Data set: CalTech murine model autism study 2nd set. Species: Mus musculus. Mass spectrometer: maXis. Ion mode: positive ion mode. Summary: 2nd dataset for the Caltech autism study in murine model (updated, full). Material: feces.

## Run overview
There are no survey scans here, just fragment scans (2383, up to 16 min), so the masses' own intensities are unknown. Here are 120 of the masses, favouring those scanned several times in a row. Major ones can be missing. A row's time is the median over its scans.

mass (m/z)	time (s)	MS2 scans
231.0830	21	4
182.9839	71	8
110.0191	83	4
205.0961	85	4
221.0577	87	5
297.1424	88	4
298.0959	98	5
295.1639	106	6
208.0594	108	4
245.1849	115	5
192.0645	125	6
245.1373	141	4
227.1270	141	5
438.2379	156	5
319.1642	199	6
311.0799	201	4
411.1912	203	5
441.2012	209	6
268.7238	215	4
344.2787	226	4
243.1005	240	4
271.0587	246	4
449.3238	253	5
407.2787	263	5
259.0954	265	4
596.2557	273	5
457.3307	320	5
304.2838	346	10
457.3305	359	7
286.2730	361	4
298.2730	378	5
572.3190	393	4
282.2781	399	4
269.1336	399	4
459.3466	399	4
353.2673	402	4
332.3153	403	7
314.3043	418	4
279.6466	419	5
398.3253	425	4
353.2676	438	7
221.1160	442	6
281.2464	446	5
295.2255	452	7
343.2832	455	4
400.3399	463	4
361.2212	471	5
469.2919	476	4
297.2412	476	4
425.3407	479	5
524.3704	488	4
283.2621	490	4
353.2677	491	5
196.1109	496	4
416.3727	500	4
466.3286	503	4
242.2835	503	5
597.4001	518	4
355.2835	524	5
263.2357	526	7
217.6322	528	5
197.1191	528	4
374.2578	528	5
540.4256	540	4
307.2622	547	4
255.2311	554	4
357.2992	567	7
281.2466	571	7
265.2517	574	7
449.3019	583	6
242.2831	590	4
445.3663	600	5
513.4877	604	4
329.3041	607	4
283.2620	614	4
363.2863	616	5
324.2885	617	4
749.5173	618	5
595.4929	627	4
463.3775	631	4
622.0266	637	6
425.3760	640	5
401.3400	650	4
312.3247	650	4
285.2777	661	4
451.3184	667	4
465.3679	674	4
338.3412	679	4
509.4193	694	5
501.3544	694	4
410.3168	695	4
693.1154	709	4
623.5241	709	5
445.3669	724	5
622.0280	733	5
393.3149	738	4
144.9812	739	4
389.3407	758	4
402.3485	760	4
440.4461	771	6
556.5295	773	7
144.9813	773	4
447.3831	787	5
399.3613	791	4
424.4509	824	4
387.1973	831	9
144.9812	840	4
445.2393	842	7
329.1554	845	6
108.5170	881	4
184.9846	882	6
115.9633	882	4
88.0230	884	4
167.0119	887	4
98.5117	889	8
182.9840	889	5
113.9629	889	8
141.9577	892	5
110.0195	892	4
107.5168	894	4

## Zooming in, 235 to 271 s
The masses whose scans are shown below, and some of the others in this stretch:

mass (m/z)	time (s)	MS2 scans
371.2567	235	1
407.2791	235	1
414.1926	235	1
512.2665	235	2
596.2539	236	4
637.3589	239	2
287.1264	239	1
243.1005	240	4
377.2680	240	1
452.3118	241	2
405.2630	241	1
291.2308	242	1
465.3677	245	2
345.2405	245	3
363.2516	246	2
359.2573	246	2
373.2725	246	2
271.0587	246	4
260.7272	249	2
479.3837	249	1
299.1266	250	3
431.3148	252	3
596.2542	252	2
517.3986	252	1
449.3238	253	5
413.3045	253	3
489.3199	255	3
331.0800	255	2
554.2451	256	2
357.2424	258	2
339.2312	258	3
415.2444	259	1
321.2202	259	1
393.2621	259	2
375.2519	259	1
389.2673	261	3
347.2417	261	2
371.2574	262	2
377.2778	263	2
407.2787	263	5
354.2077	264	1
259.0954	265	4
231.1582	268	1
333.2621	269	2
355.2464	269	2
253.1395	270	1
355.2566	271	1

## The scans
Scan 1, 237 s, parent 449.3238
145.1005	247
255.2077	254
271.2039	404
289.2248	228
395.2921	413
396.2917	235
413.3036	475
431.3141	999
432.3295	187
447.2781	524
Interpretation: Composition C27H45O5+; not identified further.

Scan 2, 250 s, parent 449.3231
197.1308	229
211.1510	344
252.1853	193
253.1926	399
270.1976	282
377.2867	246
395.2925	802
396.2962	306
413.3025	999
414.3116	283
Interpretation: Composition C27H45O5+; not identified further.
Annotated peaks:
  m/z 197.1308 C15H17+
  m/z 270.1976 C19H26O+•
  m/z 395.2925 C27H39O2+ (loss of 3 H2O)
  m/z 413.3025 C27H41O3+ (loss of 2 H2O)
  m/z 414.3116 C27H42O3+•
Ranked candidates for C27H46O6 [M+H-H2O]+:
  CC(CCCC(C)C1C(O)CC2C3C(O)CC4CC(O)CCC4(C)C3CC(O)C21C)C(=O)O: 10%
  other: 90%

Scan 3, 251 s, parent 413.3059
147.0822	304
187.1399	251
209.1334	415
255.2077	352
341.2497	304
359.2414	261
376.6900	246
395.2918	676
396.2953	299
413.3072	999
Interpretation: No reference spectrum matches. Formula: undetermined.

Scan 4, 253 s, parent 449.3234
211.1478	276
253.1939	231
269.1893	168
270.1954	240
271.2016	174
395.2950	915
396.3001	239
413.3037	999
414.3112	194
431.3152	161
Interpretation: Composition C27H45O5+; not identified further. Class: Steroids and steroid derivatives.
Annotated peaks:
  m/z 211.1478 C16H19+
  m/z 270.1954 C19H26O+•
  m/z 395.2950 C27H39O2+ (loss of 3 H2O)
  m/z 413.3037 C27H41O3+ (loss of 2 H2O)
  m/z 414.3112 C27H42O3+•
  m/z 431.3152 C27H43O4+ (loss of H2O)
Ranked candidates for C27H46O6 [M+H-H2O]+:
  CC(CCCC(C)C1C(O)CC2C3C(O)CC4CC(O)CCC4(C)C3CC(O)C21C)C(=O)O: 10%
  other: 90%

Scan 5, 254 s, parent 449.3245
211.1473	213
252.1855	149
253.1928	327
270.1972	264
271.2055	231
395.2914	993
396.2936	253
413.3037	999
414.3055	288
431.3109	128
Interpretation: Composition C27H45O5+; not identified further.
Annotated peaks:
  m/z 211.1473 C16H19+
  m/z 270.1972 C19H26O+•
  m/z 271.2055 C19H27O+
  m/z 395.2914 C27H39O2+ (loss of 3 H2O)
  m/z 413.3037 C27H41O3+ (loss of 2 H2O)
  m/z 431.3109 C27H43O4+ (loss of H2O)
Ranked candidates for C27H46O6 [M+H-H2O]+:
  CC(CCCC(C)C1C(O)CC2C3C(O)CC4CC(O)CCC4(C)C3CC(O)C21C)C(=O)O: 10%
  other: 90%

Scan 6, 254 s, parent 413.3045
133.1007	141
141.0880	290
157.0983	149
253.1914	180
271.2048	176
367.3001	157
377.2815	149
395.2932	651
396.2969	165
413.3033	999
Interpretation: Composition C27H41O3+; not identified further.

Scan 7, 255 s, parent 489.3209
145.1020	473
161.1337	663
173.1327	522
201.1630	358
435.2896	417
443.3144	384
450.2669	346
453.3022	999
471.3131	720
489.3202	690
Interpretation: Composition C29H45O6+; not identified further. A better scan would help confirm this.

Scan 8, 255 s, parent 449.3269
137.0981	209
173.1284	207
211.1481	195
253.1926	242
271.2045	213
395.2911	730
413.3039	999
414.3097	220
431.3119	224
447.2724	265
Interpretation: Ion formula probably C27H45O5+.
Annotated peaks:
  m/z 211.1481 C16H19+
  m/z 271.2045 C19H27O+
  m/z 395.2911 C27H39O2+ (loss of 3 H2O)
  m/z 413.3039 C27H41O3+ (loss of 2 H2O)
  m/z 431.3119 C27H43O4+ (loss of H2O)

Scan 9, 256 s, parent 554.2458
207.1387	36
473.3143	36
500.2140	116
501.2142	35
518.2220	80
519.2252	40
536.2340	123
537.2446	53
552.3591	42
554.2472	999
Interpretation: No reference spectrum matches. Tentative formulas, best first: C27H35F3N3O6+, score 0.08. Neutral losses: H2O to 536.2340, 2 H2O to 518.2220, 3 H2O to 500.2140.

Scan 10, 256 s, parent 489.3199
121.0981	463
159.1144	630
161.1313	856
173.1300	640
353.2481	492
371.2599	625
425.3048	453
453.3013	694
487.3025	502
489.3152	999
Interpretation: Ion formula probably C29H45O6+. A better scan would help confirm this.

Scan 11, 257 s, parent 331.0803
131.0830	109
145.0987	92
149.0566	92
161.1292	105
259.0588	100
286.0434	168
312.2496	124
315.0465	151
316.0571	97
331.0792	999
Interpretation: Composition C17H15O7+; not identified further.

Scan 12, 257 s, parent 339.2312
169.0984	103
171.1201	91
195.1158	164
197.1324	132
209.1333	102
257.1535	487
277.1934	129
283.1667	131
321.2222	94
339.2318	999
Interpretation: Composition C23H31O2+; not identified further.
Annotated peaks:
  m/z 195.1158 C15H15+
  m/z 197.1324 C15H17+
  m/z 257.1535 C17H21O2+ (loss of C6H10)
  m/z 277.1934 C21H25+ (loss of C2H6O2)
  m/z 283.1667 C19H23O2+ (loss of C4H8)
  m/z 339.2318 C23H31O2+ precursor

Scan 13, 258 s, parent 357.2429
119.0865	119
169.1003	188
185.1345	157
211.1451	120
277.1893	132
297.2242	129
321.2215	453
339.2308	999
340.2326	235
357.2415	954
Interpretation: Composition C23H33O3+; not identified further. A better scan would help confirm this.
Annotated peaks:
  m/z 169.1003 C13H13+
  m/z 321.2215 C23H29O+ (loss of 2 H2O)
  m/z 339.2308 C23H31O2+ (loss of H2O)
  m/z 357.2415 C23H33O3+ precursor
Ranked candidates:
  Digitoxigenin, CC12CCC(O)CC1CCC1C2CCC2(C)C(C3=CC(=O)OC3)CCC12O as [M+H-H2O]+: 9%
  beta-Anhydroepidigitoxigenin, CC12CCC3C(CCC4CC(O)CCC43C)C1=CCC2C1=CC(=O)OC1 as [M+H]+: 6%
  other: 85%

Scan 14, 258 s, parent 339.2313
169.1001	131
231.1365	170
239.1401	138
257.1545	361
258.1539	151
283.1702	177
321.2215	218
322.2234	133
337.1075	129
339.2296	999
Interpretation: Composition C23H31O2+; not identified further.

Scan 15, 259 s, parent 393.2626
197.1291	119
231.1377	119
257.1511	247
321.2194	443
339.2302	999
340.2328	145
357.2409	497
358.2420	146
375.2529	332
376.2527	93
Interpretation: [M+H]+ of C23H36O5; a weak lead is CC(CC(=O)O)C1CCC2C3C(=O)CC4CC(O)CCC4(C)C3CC(O)C12C or something close to it.
Annotated peaks:
  m/z 231.1377 C15H19O2+
  m/z 321.2194 C23H29O+
  m/z 339.2302 C23H31O2+ (loss of 3 H2O)
  m/z 357.2409 C23H33O3+ (loss of 2 H2O)
  m/z 375.2529 C23H35O4+ (loss of H2O)
Ranked candidates for C23H36O5 [M+H]+:
  CC(CC(=O)O)C1CCC2C3C(=O)CC4CC(O)CCC4(C)C3CC(O)C12C: 40%
  20,22-dihydrodigoxigenin, CC12CCC(O)CC1CCC1C2CC(O)C2(C)C(C3COC(=O)C3)CCC12O: 6%
  other: 54%

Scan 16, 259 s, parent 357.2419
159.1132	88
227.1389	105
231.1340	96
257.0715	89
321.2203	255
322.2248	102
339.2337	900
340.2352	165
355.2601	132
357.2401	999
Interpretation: Appears at about the same time as scan 15, and the two masses fit one molecule, C23H36O5, as [M+H]+ there and [M+H-2H2O]+ here. That would make the ion C23H33O3+.

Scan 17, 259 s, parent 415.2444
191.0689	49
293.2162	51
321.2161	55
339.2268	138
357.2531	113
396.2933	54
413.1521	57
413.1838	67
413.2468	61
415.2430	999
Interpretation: Appears at about the same time as scan 15, and together they fit one molecule, C23H36O5, as [M+H]+ there and [M+Na]+ here. That would make the ion C23H36NaO5+.

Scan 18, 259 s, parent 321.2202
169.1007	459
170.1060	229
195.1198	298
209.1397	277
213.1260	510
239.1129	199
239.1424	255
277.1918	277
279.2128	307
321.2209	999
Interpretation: Ion formula probably C23H29O+. This ion alone may not settle the call. Some main peaks are unassigned, so the spectrum may be mixed.

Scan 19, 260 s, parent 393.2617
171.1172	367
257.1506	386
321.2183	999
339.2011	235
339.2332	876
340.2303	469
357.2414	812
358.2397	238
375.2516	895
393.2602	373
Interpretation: Ion formula probably C23H37O5+. A better scan would help confirm this.

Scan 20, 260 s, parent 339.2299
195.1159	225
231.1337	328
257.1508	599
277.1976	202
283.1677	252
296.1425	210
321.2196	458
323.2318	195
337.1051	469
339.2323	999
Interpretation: Ion formula probably C23H31O2+. Some main peaks are unassigned, so the spectrum may be mixed.

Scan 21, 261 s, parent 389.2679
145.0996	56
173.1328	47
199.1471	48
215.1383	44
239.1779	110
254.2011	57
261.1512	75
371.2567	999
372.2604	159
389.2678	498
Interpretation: Composition C24H37O4+; not identified further. May be an in-source fragment.
Annotated peaks:
  m/z 145.0996 C11H13+
  m/z 199.1471 C15H19+
  m/z 239.1779 C18H23+
  m/z 371.2567 C24H35O3+ (loss of H2O)
  m/z 389.2678 C24H37O4+ precursor

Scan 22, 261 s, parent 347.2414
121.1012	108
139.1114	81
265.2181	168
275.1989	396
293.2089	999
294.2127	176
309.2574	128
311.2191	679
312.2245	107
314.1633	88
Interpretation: Ion C18H35O6+, likely [M+H]+ of C18H34O6; structure open. A better scan would help confirm this.
Annotated peaks:
  m/z 121.1012 C9H13+
  m/z 139.1114 C9H15O+
  m/z 275.1989 C18H27O2+
  m/z 293.2089 C18H29O3+ (loss of 3 H2O)
  m/z 311.2191 C18H31O4+ (loss of 2 H2O)
Ranked candidates for C18H34O6 [M+H]+:
  Phloionic acid, O=C(O)CCCCCCCC(O)C(O)CCCCCCCC(=O)O: 26%
  other: 74%

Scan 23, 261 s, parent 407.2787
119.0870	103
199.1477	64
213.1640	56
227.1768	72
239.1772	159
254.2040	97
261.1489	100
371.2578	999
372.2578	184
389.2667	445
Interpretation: Ion C24H39O5+, likely [M+H]+ of C24H38O5; structure open.
Annotated peaks:
  m/z 199.1477 C15H19+
  m/z 213.1640 C16H21+
  m/z 227.1768 C17H23+
  m/z 261.1489 C16H21O3+
  m/z 371.2578 C24H35O3+ (loss of 2 H2O)
  m/z 389.2667 C24H37O4+ (loss of H2O)

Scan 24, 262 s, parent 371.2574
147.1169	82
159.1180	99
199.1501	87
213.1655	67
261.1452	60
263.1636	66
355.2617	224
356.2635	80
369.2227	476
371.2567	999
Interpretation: Ion formula probably C24H35O3+. A better scan would help confirm this.

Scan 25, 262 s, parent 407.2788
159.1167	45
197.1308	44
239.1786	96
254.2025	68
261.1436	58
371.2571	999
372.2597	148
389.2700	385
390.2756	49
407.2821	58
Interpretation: Ion C24H39O5+, likely [M+H]+ of C24H38O5; structure open. A better scan would help confirm this.
Annotated peaks:
  m/z 159.1167 C12H15+
  m/z 197.1308 C15H17+
  m/z 371.2571 C24H35O3+ (loss of 2 H2O)
Ranked candidates:
  7-Ketodeoxycholic acid, CC(CCC(=O)O)C1CCC2C3C(=O)CC4CC(O)CCC4(C)C3CC(O)C12C as [M+H]+: 9%
  alpha-Phocaecholic acid, CC(CC(O)C(=O)O)C1CCC2C3C(O)CC4CC(O)CCC4(C)C3CC(O)C12C as [M+H-H2O]+: 4%
  3alpha,12beta-Dihydroxy-11-oxo-5beta-cholan-24-oic Acid, CC(CCC(=O)O)C1CCC2C3CCC4CC(O)CCC4(C)C3C(=O)C(O)C12C as [M+H]+: 3%
  CC1CCC(=O)OC2CC3C4C(O)CC5CC(O)CCC5(C)C4CC(O)C3(C)C12 as [M+H]+: 3%
  other: 81%

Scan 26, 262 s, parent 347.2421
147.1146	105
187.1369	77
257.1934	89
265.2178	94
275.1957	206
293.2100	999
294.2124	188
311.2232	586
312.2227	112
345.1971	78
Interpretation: Composition C18H35O6+; not identified further. A better scan would help confirm this.

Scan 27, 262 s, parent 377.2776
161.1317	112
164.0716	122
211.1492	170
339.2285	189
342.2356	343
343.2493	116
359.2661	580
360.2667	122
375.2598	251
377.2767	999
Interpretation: Ion formula probably C22H37N2O3+. A better scan would help confirm this.

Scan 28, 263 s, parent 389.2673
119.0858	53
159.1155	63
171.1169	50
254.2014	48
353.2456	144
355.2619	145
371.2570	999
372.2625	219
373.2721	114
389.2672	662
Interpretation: Composition C24H37O4+; not identified further. May be an in-source fragment.
Annotated peaks:
  m/z 119.0858 C9H11+
  m/z 159.1155 C12H15+
  m/z 171.1169 C13H15+
  m/z 353.2456 C24H33O2+ (loss of 2 H2O)
  m/z 371.2570 C24H35O3+ (loss of H2O)
  m/z 389.2672 C24H37O4+ precursor

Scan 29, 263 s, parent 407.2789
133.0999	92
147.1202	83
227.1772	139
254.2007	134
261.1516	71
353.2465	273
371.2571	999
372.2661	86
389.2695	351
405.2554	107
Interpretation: Ion C24H39O5+, likely [M+H]+ of C24H38O5; structure open. Class: Steroids and steroid derivatives.
Annotated peaks:
  m/z 133.0999 C10H13+
  m/z 227.1772 C17H23+
  m/z 254.2007 C19H26+•
  m/z 353.2465 C24H33O2+ (loss of 3 H2O)
  m/z 371.2571 C24H35O3+ (loss of 2 H2O)
Ranked candidates:
  7-Ketodeoxycholic acid, CC(CCC(=O)O)C1CCC2C3C(=O)CC4CC(O)CCC4(C)C3CC(O)C12C as [M+H]+: 10%
  alpha-Phocaecholic acid, CC(CC(O)C(=O)O)C1CCC2C3C(O)CC4CC(O)CCC4(C)C3CC(O)C12C as [M+H-H2O]+: 5%
  3alpha,12beta-Dihydroxy-11-oxo-5beta-cholan-24-oic Acid, CC(CCC(=O)O)C1CCC2C3CCC4CC(O)CCC4(C)C3C(=O)C(O)C12C as [M+H]+: 3%
  CC1CCC(=O)OC2CC3C4C(O)CC5CC(O)CCC5(C)C4CC(O)C3(C)C12 as [M+H]+: 3%
  other: 79%

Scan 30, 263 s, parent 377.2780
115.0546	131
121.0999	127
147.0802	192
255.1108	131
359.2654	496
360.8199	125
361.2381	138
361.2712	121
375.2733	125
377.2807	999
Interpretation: Ion formula probably C22H37N2O3+.

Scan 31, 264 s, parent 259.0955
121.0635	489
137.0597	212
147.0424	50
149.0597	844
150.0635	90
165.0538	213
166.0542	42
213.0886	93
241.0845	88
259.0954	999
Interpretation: [M+H]+ of C15H14O4: O-Desmethylangolensin, CC(C(=O)c1ccc(O)cc1O)c1ccc(O)cc1.
Annotated peaks:
  m/z 121.0635 C8H9O+
  m/z 137.0597 C8H9O2+
  m/z 147.0424 C9H7O2+
  m/z 149.0597 C9H9O2+
  m/z 165.0538 C9H9O3+ (loss of C6H6O)
  m/z 213.0886 C14H13O2+ (loss of CH2O2)
  m/z 241.0845 C15H13O3+ (loss of H2O)
  m/z 259.0954 C15H15O4+ precursor
Ranked candidates for C15H14O4 [M+H]+:
  O-Desmethylangolensin, CC(C(=O)c1ccc(O)cc1O)c1ccc(O)cc1: 94%
  other: 6%

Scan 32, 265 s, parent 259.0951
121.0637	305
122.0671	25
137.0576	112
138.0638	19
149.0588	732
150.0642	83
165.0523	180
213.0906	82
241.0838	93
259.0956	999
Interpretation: Tentatively O-Desmethylangolensin, CC(C(=O)c1ccc(O)cc1O)c1ccc(O)cc1 (C15H14O4, [M+H]+). A better scan would help confirm this.
Annotated peaks:
  m/z 121.0637 C8H9O+
  m/z 149.0588 C9H9O2+
  m/z 213.0906 C14H13O2+ (loss of CH2O2)
  m/z 241.0838 C15H13O3+ (loss of H2O)
  m/z 259.0956 C15H15O4+ precursor
Ranked candidates for C15H14O4 [M+H]+:
  O-Desmethylangolensin, CC(C(=O)c1ccc(O)cc1O)c1ccc(O)cc1: 53%
  other: 47%

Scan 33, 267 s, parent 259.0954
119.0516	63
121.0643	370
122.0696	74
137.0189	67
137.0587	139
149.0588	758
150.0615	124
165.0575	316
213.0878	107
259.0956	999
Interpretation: Tentatively O-Desmethylangolensin, CC(C(=O)c1ccc(O)cc1O)c1ccc(O)cc1 (C15H14O4, [M+H]+). A better scan would help confirm this.
Annotated peaks:
  m/z 121.0643 C8H9O+
  m/z 137.0587 C8H9O2+
  m/z 149.0588 C9H9O2+
  m/z 259.0956 C15H15O4+ precursor
Ranked candidates for C15H14O4 [M+H]+:
  O-Desmethylangolensin, CC(C(=O)c1ccc(O)cc1O)c1ccc(O)cc1: 53%
  other: 47%

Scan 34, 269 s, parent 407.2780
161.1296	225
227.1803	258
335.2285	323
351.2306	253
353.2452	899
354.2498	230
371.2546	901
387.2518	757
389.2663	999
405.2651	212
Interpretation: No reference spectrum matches. Formula: undetermined. Neutral losses: H2O to 389.2663, 2 H2O to 371.2546, 3 H2O to 353.2452.

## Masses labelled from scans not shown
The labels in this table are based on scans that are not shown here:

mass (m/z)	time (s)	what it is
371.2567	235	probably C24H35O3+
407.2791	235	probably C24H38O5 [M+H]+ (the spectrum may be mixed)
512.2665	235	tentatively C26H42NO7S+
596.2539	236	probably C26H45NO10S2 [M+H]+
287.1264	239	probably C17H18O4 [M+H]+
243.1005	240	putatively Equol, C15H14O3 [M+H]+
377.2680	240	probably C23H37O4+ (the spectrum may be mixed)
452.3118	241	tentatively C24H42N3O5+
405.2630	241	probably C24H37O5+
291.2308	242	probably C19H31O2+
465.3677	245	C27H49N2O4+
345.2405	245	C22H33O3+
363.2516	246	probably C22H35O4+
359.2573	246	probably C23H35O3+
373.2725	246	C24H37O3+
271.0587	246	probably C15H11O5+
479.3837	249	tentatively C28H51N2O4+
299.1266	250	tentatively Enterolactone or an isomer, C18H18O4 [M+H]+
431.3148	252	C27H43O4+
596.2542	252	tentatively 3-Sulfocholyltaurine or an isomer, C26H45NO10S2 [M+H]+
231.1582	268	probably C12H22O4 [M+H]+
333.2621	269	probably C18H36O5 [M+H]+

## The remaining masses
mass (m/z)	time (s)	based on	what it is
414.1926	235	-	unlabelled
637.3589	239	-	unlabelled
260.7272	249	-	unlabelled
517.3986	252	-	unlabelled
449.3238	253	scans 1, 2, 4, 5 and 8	probably C27H45O5+
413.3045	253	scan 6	probably C27H41O3+
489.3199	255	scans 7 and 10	probably C29H45O6+
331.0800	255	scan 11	probably C17H15O7+
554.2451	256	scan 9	unlabelled
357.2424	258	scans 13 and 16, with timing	probably [M+H-2H2O]+ of the molecule that gives 393.2621 (C23H36O5)
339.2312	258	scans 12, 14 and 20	C23H31O2+
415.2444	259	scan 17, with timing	probably [M+Na]+ of the molecule that gives 393.2621 (C23H36O5)
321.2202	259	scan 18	tentatively C23H29O+ (the spectrum may be mixed)
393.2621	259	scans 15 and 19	tentatively CC(CC(=O)O)C1CCC2C3C(=O)CC4CC(O)CCC4(C)C3CC(O)C12C or an isomer, C23H36O5 [M+H]+
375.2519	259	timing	probably [M+H-H2O]+ of the molecule that gives 393.2621 (C23H36O5)
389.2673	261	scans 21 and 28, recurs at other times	C24H37O4+ (perhaps background, or a peak's tail)
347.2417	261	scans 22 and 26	probably C18H34O6 [M+H]+
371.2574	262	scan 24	tentatively C24H35O3+
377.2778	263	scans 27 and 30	tentatively C22H37N2O3+
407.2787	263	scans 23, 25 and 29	probably C24H38O5 [M+H]+
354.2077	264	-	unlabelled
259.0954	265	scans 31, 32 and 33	O-Desmethylangolensin, C15H14O4 [M+H]+
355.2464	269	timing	probably [M+Na]+ of the molecule that gives 333.2621 (C18H36O5)
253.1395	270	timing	probably [M+Na]+ of the molecule that gives 231.1582 (C12H22O4)
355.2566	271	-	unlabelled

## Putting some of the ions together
- At 259 s, 4 masses probably come from one molecule, tentatively CC(CC(=O)O)C1CCC2C3C(=O)CC4CC(O)CCC4(C)C3CC(O)C12C or an isomer (C23H36O5): 393.2621 [M+H]+, 415.2444 [M+Na]+, 375.2519 [M+H-H2O]+ and 357.2424 [M+H-2H2O]+.
- At 268 s, 2 masses probably come from one molecule, C12H22O4: 231.1582 [M+H]+ and 253.1395 [M+Na]+.
- At 269 s, 2 masses probably come from one molecule, C18H36O5: 333.2621 [M+H]+ and 355.2464 [M+Na]+.